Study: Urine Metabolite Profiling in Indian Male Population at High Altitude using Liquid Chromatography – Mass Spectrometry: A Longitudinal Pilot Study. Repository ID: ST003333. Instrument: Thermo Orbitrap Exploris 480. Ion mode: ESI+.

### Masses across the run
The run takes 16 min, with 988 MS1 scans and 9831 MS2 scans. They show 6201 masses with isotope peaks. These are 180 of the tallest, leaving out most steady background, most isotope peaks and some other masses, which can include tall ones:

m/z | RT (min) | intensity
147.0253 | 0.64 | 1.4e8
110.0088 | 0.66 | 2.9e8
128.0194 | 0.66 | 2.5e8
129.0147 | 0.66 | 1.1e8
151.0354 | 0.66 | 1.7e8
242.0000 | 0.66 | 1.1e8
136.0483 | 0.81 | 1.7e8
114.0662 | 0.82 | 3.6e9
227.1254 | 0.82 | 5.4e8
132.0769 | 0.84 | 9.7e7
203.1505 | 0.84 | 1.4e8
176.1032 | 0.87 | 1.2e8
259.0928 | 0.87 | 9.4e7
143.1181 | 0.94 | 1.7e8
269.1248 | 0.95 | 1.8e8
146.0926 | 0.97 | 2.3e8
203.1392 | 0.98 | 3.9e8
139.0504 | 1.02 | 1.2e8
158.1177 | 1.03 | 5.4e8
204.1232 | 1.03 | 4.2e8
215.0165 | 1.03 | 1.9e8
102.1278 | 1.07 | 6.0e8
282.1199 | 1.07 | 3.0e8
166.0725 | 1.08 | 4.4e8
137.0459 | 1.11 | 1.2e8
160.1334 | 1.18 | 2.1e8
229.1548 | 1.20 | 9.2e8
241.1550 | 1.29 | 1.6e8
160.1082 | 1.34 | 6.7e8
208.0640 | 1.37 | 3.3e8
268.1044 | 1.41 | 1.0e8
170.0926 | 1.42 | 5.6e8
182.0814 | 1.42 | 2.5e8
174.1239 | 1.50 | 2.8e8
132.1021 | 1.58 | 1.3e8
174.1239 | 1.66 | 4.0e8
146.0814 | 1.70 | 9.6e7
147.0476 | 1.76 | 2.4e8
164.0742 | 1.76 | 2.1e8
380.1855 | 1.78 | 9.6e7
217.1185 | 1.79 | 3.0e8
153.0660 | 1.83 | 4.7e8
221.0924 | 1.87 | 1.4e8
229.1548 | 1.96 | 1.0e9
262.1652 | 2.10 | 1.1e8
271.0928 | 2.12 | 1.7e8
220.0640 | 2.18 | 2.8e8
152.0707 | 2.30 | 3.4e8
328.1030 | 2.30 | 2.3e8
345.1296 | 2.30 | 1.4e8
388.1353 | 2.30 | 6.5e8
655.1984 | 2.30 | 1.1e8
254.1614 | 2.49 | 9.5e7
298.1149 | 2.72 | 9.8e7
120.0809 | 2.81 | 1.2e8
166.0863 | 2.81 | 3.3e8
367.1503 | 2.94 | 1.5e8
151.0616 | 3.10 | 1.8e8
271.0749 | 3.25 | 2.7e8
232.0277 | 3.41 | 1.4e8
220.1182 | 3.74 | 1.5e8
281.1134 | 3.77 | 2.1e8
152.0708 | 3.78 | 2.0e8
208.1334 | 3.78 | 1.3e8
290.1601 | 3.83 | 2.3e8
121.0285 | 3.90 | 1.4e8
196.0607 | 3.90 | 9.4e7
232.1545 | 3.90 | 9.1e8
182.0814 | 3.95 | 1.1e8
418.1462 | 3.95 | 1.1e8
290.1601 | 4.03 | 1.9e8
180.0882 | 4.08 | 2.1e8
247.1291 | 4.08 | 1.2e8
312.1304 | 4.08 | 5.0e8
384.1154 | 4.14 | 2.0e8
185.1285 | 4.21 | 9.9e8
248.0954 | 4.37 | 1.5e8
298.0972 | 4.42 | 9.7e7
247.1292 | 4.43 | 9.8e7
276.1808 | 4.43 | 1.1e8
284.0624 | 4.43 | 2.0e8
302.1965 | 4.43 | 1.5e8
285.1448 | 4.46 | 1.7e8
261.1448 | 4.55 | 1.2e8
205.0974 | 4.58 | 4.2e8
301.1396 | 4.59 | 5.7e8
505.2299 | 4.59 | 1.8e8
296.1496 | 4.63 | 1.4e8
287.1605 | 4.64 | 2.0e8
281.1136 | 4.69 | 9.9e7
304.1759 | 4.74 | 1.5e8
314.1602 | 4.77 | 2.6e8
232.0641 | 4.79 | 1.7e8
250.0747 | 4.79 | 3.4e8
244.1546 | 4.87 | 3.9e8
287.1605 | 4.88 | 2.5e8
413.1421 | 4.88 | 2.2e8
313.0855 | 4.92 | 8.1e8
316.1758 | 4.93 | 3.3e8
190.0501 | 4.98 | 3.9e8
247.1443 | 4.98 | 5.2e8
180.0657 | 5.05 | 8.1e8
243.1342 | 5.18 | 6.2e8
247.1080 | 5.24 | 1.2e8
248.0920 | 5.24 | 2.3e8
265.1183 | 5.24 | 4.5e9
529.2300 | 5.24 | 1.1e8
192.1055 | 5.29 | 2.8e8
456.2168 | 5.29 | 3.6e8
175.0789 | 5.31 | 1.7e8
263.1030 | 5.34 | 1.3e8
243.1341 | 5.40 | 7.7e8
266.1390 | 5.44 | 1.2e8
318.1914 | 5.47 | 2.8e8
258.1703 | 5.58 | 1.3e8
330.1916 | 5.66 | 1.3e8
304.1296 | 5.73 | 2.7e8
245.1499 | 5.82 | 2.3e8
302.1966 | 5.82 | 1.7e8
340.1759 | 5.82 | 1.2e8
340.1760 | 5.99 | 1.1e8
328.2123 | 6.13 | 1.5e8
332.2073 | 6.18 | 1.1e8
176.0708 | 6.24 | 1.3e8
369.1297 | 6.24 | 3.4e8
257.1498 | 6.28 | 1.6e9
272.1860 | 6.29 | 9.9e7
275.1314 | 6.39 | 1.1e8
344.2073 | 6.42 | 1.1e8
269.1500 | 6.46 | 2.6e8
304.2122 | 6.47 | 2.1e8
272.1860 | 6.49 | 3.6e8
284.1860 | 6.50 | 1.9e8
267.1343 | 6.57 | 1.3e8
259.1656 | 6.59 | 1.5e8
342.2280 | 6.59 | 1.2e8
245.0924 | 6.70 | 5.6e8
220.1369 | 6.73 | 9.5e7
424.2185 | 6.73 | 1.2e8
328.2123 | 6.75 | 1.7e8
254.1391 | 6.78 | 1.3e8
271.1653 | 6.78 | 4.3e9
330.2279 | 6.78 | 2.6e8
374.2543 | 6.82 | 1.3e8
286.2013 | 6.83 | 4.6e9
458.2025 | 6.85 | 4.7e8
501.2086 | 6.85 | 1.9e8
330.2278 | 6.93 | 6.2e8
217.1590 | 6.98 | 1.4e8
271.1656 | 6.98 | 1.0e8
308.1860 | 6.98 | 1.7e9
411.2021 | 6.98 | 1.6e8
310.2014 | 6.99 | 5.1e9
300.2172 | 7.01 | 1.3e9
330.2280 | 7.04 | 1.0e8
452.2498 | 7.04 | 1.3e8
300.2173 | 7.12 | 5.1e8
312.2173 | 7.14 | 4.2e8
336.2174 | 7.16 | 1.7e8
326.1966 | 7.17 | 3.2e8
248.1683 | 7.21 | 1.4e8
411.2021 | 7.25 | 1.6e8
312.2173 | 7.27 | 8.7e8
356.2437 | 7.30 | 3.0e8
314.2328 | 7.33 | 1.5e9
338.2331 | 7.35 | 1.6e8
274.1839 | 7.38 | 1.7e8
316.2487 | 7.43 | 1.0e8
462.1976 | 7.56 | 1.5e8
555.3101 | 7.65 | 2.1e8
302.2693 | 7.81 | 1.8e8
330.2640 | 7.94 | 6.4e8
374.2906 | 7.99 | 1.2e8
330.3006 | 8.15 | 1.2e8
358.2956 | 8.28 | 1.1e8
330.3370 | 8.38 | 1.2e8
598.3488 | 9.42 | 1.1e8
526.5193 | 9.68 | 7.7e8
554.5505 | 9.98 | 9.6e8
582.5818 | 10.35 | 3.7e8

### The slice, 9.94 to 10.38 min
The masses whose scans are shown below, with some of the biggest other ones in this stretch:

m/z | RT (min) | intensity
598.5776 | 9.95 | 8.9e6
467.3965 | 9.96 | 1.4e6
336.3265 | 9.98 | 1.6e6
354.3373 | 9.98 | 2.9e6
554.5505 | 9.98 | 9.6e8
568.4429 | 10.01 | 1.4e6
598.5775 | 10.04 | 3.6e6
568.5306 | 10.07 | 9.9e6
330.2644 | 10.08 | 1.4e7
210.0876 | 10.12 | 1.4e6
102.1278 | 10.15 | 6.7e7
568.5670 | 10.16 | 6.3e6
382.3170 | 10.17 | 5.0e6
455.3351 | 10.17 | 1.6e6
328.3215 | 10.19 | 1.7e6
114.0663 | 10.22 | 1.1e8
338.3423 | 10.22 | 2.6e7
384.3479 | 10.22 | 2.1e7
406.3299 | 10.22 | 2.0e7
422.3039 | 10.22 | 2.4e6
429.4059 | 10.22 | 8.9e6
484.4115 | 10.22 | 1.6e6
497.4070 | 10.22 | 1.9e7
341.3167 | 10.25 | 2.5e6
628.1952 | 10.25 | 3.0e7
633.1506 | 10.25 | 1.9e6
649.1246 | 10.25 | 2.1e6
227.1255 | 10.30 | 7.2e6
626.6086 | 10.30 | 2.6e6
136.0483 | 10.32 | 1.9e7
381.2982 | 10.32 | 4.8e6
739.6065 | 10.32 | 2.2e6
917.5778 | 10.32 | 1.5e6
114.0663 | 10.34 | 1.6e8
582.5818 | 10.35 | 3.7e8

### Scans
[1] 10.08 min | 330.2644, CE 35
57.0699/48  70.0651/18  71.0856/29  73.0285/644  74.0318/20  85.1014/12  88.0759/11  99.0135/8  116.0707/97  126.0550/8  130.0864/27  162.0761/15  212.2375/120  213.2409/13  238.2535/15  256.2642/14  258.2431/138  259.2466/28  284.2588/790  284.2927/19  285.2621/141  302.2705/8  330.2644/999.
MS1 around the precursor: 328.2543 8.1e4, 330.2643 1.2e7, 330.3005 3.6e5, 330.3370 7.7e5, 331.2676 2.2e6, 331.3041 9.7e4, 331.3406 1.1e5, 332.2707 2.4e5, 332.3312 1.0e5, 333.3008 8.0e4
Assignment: Ion formula C18H36NO4+; adduct and structure open.
Peak formulas, by exact mass: m/z 57.0699 C4H9+ | m/z 73.0285 C3H5O2+ | m/z 116.0707 C5H10NO2+ | m/z 212.2375 C14H30N+ | m/z 258.2431 C15H32NO2+ | m/z 284.2588 C17H34NO2+ | m/z 330.2644 C18H36NO4+ precursor

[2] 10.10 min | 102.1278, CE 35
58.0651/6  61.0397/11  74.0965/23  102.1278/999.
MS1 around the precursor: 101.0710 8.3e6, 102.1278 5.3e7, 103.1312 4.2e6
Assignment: Likely formula C6H15N ([M+H]+, ion C6H16N+).
Candidates for C6H15N [M+H]+, with the chance of each: 45% Triethylamine, CCN(CC)CC | 55% something else
Peak formulas, by exact mass: m/z 58.0651 C3H8N+ | m/z 74.0965 C4H12N+ | m/z 102.1278 C6H16N+ precursor

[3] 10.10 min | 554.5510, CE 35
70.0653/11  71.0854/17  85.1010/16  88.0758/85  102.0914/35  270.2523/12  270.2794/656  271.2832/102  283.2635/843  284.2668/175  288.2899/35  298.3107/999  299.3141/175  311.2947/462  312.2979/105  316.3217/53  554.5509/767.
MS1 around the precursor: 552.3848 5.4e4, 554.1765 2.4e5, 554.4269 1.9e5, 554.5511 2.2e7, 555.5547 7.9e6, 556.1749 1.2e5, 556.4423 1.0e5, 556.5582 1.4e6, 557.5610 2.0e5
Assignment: Ion formula C35H72NO3+; adduct and structure open.
Peak formulas, by exact mass: m/z 270.2794 C17H36NO+ | m/z 283.2635 C18H35O2+ | m/z 298.3107 C19H40NO+ | m/z 311.2947 C20H39O2+ | m/z 316.3217 C19H42NO2+ | m/z 554.5509 C35H72NO3+ precursor

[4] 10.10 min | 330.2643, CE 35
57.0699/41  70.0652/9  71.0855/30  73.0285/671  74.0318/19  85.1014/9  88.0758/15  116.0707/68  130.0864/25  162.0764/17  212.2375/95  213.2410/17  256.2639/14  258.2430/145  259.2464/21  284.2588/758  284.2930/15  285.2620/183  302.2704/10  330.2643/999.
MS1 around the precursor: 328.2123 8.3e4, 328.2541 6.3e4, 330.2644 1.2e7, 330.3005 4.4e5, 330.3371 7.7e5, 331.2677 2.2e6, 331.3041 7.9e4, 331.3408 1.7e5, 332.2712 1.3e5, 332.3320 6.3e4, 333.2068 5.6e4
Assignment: Ion formula C18H36NO4+; adduct and structure open.
Peak formulas, by exact mass: m/z 57.0699 C4H9+ | m/z 73.0285 C3H5O2+ | m/z 116.0707 C5H10NO2+ | m/z 212.2375 C14H30N+ | m/z 258.2430 C15H32NO2+ | m/z 284.2588 C17H34NO2+ | m/z 330.2643 C18H36NO4+ precursor

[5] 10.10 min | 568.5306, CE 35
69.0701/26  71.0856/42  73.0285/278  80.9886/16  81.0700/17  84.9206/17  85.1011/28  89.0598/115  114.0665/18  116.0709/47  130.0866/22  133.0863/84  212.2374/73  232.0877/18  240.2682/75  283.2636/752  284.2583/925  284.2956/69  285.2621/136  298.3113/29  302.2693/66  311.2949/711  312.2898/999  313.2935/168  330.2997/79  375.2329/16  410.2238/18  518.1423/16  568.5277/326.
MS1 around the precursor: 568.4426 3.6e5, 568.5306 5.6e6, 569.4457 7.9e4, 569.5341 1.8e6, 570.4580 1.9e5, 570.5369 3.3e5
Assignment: Ion formula probably C35H70NO4+.
Peak formulas, by exact mass: m/z 71.0856 C5H11+ | m/z 73.0285 C3H5O2+ | m/z 116.0709 C5H10NO2+ | m/z 212.2374 C14H30N+ | m/z 240.2682 C16H34N+ | m/z 283.2636 C18H35O2+ | m/z 284.2583 C17H34NO2+ | m/z 284.2956 C18H38NO+ | m/z 302.2693 C17H36NO3+ | m/z 311.2949 C20H39O2+ | m/z 312.2898 C19H38NO2+ | m/z 330.2997 C19H40NO3+ | m/z 568.5277 C35H70NO4+ precursor

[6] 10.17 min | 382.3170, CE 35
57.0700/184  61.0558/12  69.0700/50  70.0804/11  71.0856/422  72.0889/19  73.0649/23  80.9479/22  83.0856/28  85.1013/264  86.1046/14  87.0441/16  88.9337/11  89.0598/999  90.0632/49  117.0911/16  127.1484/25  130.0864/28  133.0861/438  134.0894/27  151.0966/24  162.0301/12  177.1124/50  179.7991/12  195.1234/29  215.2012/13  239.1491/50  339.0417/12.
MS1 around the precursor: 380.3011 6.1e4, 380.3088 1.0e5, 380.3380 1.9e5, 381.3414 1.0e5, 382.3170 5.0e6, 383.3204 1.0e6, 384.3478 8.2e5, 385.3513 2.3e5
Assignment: [M+NH4]+ of C19H40O6; a weak lead is 3,6,9,12,15-Pentaoxatetracosan-1-ol, CCCCCCCCCOCCOCCOCCOCCOCCO or something close to it. Likely class: Organooxygen compounds.
Candidates for C19H40O6 [M+NH4]+, with the chance of each: 37% 3,6,9,12,15-Pentaoxatetracosan-1-ol, CCCCCCCCCOCCOCCOCCOCCOCCO | 7% CCC(C)CCCCCOCCOCCOCCOCCOCCO | 7% CCCCCCC(C)COCCOCCOCCOCCOCCO | 5% CCCC(C)CCCCOCCOCCOCCOCCOCCO | 5% CCCCCC(C)CCOCCOCCOCCOCCOCCO | 39% something else
Peak formulas, by exact mass: m/z 57.0700 C4H9+ | m/z 69.0700 C5H9+ | m/z 71.0856 C5H11+ | m/z 85.1013 C6H13+ | m/z 89.0598 C4H9O2+ | m/z 133.0861 C6H13O3+ | m/z 177.1124 C8H17O4+ | m/z 239.1491 C10H23O6+

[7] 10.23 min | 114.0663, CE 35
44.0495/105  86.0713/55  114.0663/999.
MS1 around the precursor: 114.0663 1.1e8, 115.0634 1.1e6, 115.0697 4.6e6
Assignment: Likely Creatinine, CN1CC(=O)NC1=N (C4H7N3O, [M+H]+).
Candidates for C4H7N3O [M+H]+, with the chance of each: 85% Creatinine, CN1CC(=O)NC1=N | 15% something else
Peak formulas, by exact mass: m/z 44.0495 C2H6N+ | m/z 86.0713 C3H8N3+ | m/z 114.0663 C4H8N3O+ precursor

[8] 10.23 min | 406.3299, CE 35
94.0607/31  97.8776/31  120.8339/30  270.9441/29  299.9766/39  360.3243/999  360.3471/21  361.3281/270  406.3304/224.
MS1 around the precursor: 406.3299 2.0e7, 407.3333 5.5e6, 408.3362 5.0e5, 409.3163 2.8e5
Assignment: Ion formula probably C23H45NNaO3+. This scan alone may not settle the call.
Candidates for C23H45NO3 [M+Na]+, with the chance of each: 15% Serinolamide A, CCCCCCCCCCCCCC=CCCC(=O)N(C)C(CO)COC | 3% 11-(dodecanoylamino)undecanoic acid, CCCCCCCCCCCC(=O)NCCCCCCCCCCC(=O)O | 82% something else
Peak formulas, by exact mass: m/z 360.3243 C22H43NNaO+ | m/z 406.3304 C23H45NNaO3+ precursor

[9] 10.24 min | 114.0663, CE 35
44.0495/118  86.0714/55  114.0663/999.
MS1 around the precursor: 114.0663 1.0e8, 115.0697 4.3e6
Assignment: Likely Creatinine, CN1CC(=O)NC1=N (C4H7N3O, [M+H]+).
Candidates for C4H7N3O [M+H]+, with the chance of each: 85% Creatinine, CN1CC(=O)NC1=N | 15% something else
Peak formulas, by exact mass: m/z 44.0495 C2H6N+ | m/z 86.0714 C3H8N3+ | m/z 114.0663 C4H8N3O+ precursor

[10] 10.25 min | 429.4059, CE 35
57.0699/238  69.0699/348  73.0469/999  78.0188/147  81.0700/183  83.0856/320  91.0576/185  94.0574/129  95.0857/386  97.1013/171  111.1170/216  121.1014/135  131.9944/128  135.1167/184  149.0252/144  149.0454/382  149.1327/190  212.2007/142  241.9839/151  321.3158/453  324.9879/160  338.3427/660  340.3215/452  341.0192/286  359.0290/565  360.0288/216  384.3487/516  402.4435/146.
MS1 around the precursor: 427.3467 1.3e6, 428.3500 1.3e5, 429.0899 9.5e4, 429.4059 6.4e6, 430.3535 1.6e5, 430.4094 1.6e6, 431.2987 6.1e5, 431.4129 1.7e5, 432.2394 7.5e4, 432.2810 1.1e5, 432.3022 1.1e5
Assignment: Ion formula C25H53N2O3+; adduct and structure open. This scan alone may not settle the call.
Peak formulas, by exact mass: m/z 57.0699 C4H9+ | m/z 69.0699 C5H9+ | m/z 78.0188 CH4NO3+ | m/z 81.0700 C6H9+ | m/z 83.0856 C6H11+ | m/z 95.0857 C7H11+ | m/z 97.1013 C7H13+ | m/z 111.1170 C8H15+ | m/z 121.1014 C9H13+ | m/z 135.1167 C10H15+ | m/z 149.1327 C11H17+ | m/z 212.2007 C13H26NO+ | m/z 321.3158 C22H41O+ | m/z 338.3427 C22H44NO+ | m/z 340.3215 C21H42NO2+ | m/z 384.3487 C23H46NO3+

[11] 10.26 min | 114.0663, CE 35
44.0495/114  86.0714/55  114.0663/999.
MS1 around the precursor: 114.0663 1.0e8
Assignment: Likely Creatinine, CN1CC(=O)NC1=N (C4H7N3O, [M+H]+).
Candidates for C4H7N3O [M+H]+, with the chance of each: 85% Creatinine, CN1CC(=O)NC1=N | 15% something else
Peak formulas, by exact mass: m/z 44.0495 C2H6N+ | m/z 86.0714 C3H8N3+ | m/z 114.0663 C4H8N3O+ precursor

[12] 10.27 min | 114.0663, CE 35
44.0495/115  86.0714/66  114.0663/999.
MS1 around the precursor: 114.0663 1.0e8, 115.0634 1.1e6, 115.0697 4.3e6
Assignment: Ion formula C4H8N3O+; adduct and structure open. May be an in-source fragment.
Peak formulas, by exact mass: m/z 44.0495 C2H6N+ | m/z 86.0714 C3H8N3+ | m/z 114.0663 C4H8N3O+ precursor

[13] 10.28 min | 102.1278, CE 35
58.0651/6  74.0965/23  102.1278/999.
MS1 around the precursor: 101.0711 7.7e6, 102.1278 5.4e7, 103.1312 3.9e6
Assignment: Likely formula C6H15N ([M+H]+, ion C6H16N+).
Candidates for C6H15N [M+H]+, with the chance of each: 49% Triethylamine, CCN(CC)CC | 51% something else
Peak formulas, by exact mass: m/z 58.0651 C3H8N+ | m/z 74.0965 C4H12N+ | m/z 102.1278 C6H16N+ precursor

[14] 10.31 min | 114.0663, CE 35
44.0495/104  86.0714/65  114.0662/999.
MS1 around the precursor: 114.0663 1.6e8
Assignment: Ion formula C4H8N3O+; adduct and structure open. May be an in-source fragment.
Peak formulas, by exact mass: m/z 44.0495 C2H6N+ | m/z 86.0714 C3H8N3+ | m/z 114.0662 C4H8N3O+ precursor

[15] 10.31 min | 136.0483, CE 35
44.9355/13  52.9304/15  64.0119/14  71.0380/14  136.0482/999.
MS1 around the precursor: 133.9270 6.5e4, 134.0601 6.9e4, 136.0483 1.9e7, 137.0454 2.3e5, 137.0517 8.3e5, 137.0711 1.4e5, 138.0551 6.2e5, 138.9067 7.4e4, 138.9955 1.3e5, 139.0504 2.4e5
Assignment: Ion formula C4H7N3NaO+; adduct and structure open. Another ion of the same compound would help confirm this.

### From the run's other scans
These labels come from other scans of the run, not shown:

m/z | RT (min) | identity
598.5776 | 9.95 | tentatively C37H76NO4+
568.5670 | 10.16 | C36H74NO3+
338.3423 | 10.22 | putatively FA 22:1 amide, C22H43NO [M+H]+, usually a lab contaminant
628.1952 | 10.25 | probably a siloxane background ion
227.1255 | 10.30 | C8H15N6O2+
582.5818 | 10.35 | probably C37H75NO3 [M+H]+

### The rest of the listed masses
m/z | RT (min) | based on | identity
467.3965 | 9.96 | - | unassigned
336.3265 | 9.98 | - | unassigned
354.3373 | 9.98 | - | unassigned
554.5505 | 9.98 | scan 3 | C35H72NO3+
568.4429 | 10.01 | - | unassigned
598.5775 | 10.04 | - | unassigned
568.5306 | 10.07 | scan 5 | tentatively C35H70NO4+
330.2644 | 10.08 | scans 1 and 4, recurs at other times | C18H36NO4+ (perhaps background, or a peak's tail)
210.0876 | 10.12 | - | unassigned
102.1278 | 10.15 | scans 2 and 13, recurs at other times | probably C6H15N [M+H]+ (perhaps background, or a peak's tail)
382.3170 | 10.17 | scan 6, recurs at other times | tentatively 3,6,9,12,15-Pentaoxatetracosan-1-ol or an isomer, C19H40O6 [M+NH4]+, usually a lab contaminant (perhaps background, or a peak's tail)
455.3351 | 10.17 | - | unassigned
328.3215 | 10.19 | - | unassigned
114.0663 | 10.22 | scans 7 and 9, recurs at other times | likely Creatinine, C4H7N3O [M+H]+ (perhaps background, or a peak's tail)
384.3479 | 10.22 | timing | probably [M+H]+ of the molecule that gives 406.3299 (tentatively C23H45NO3)
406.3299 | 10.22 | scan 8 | tentatively C23H45NNaO3+, which with 384.3479 and 422.3039 fits [M+Na]+ of C23H45NO3
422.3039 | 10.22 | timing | probably [M+K]+ of the molecule that gives 406.3299 (tentatively C23H45NO3)
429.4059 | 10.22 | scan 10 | probably C25H53N2O3+
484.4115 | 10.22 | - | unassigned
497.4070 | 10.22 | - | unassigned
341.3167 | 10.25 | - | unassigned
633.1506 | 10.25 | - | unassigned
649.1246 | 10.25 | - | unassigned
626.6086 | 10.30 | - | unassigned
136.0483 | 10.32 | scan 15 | probably C4H7N3NaO+
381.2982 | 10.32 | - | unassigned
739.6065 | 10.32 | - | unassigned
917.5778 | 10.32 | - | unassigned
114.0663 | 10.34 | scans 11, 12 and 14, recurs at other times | likely Creatinine, C4H7N3O [M+H]+ (perhaps background, or a peak's tail)

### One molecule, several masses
- At 10.22 min, 3 masses probably come from one molecule, C23H45NO3: 406.3299 [M+Na]+, 384.3479 [M+H]+ and 422.3039 [M+K]+.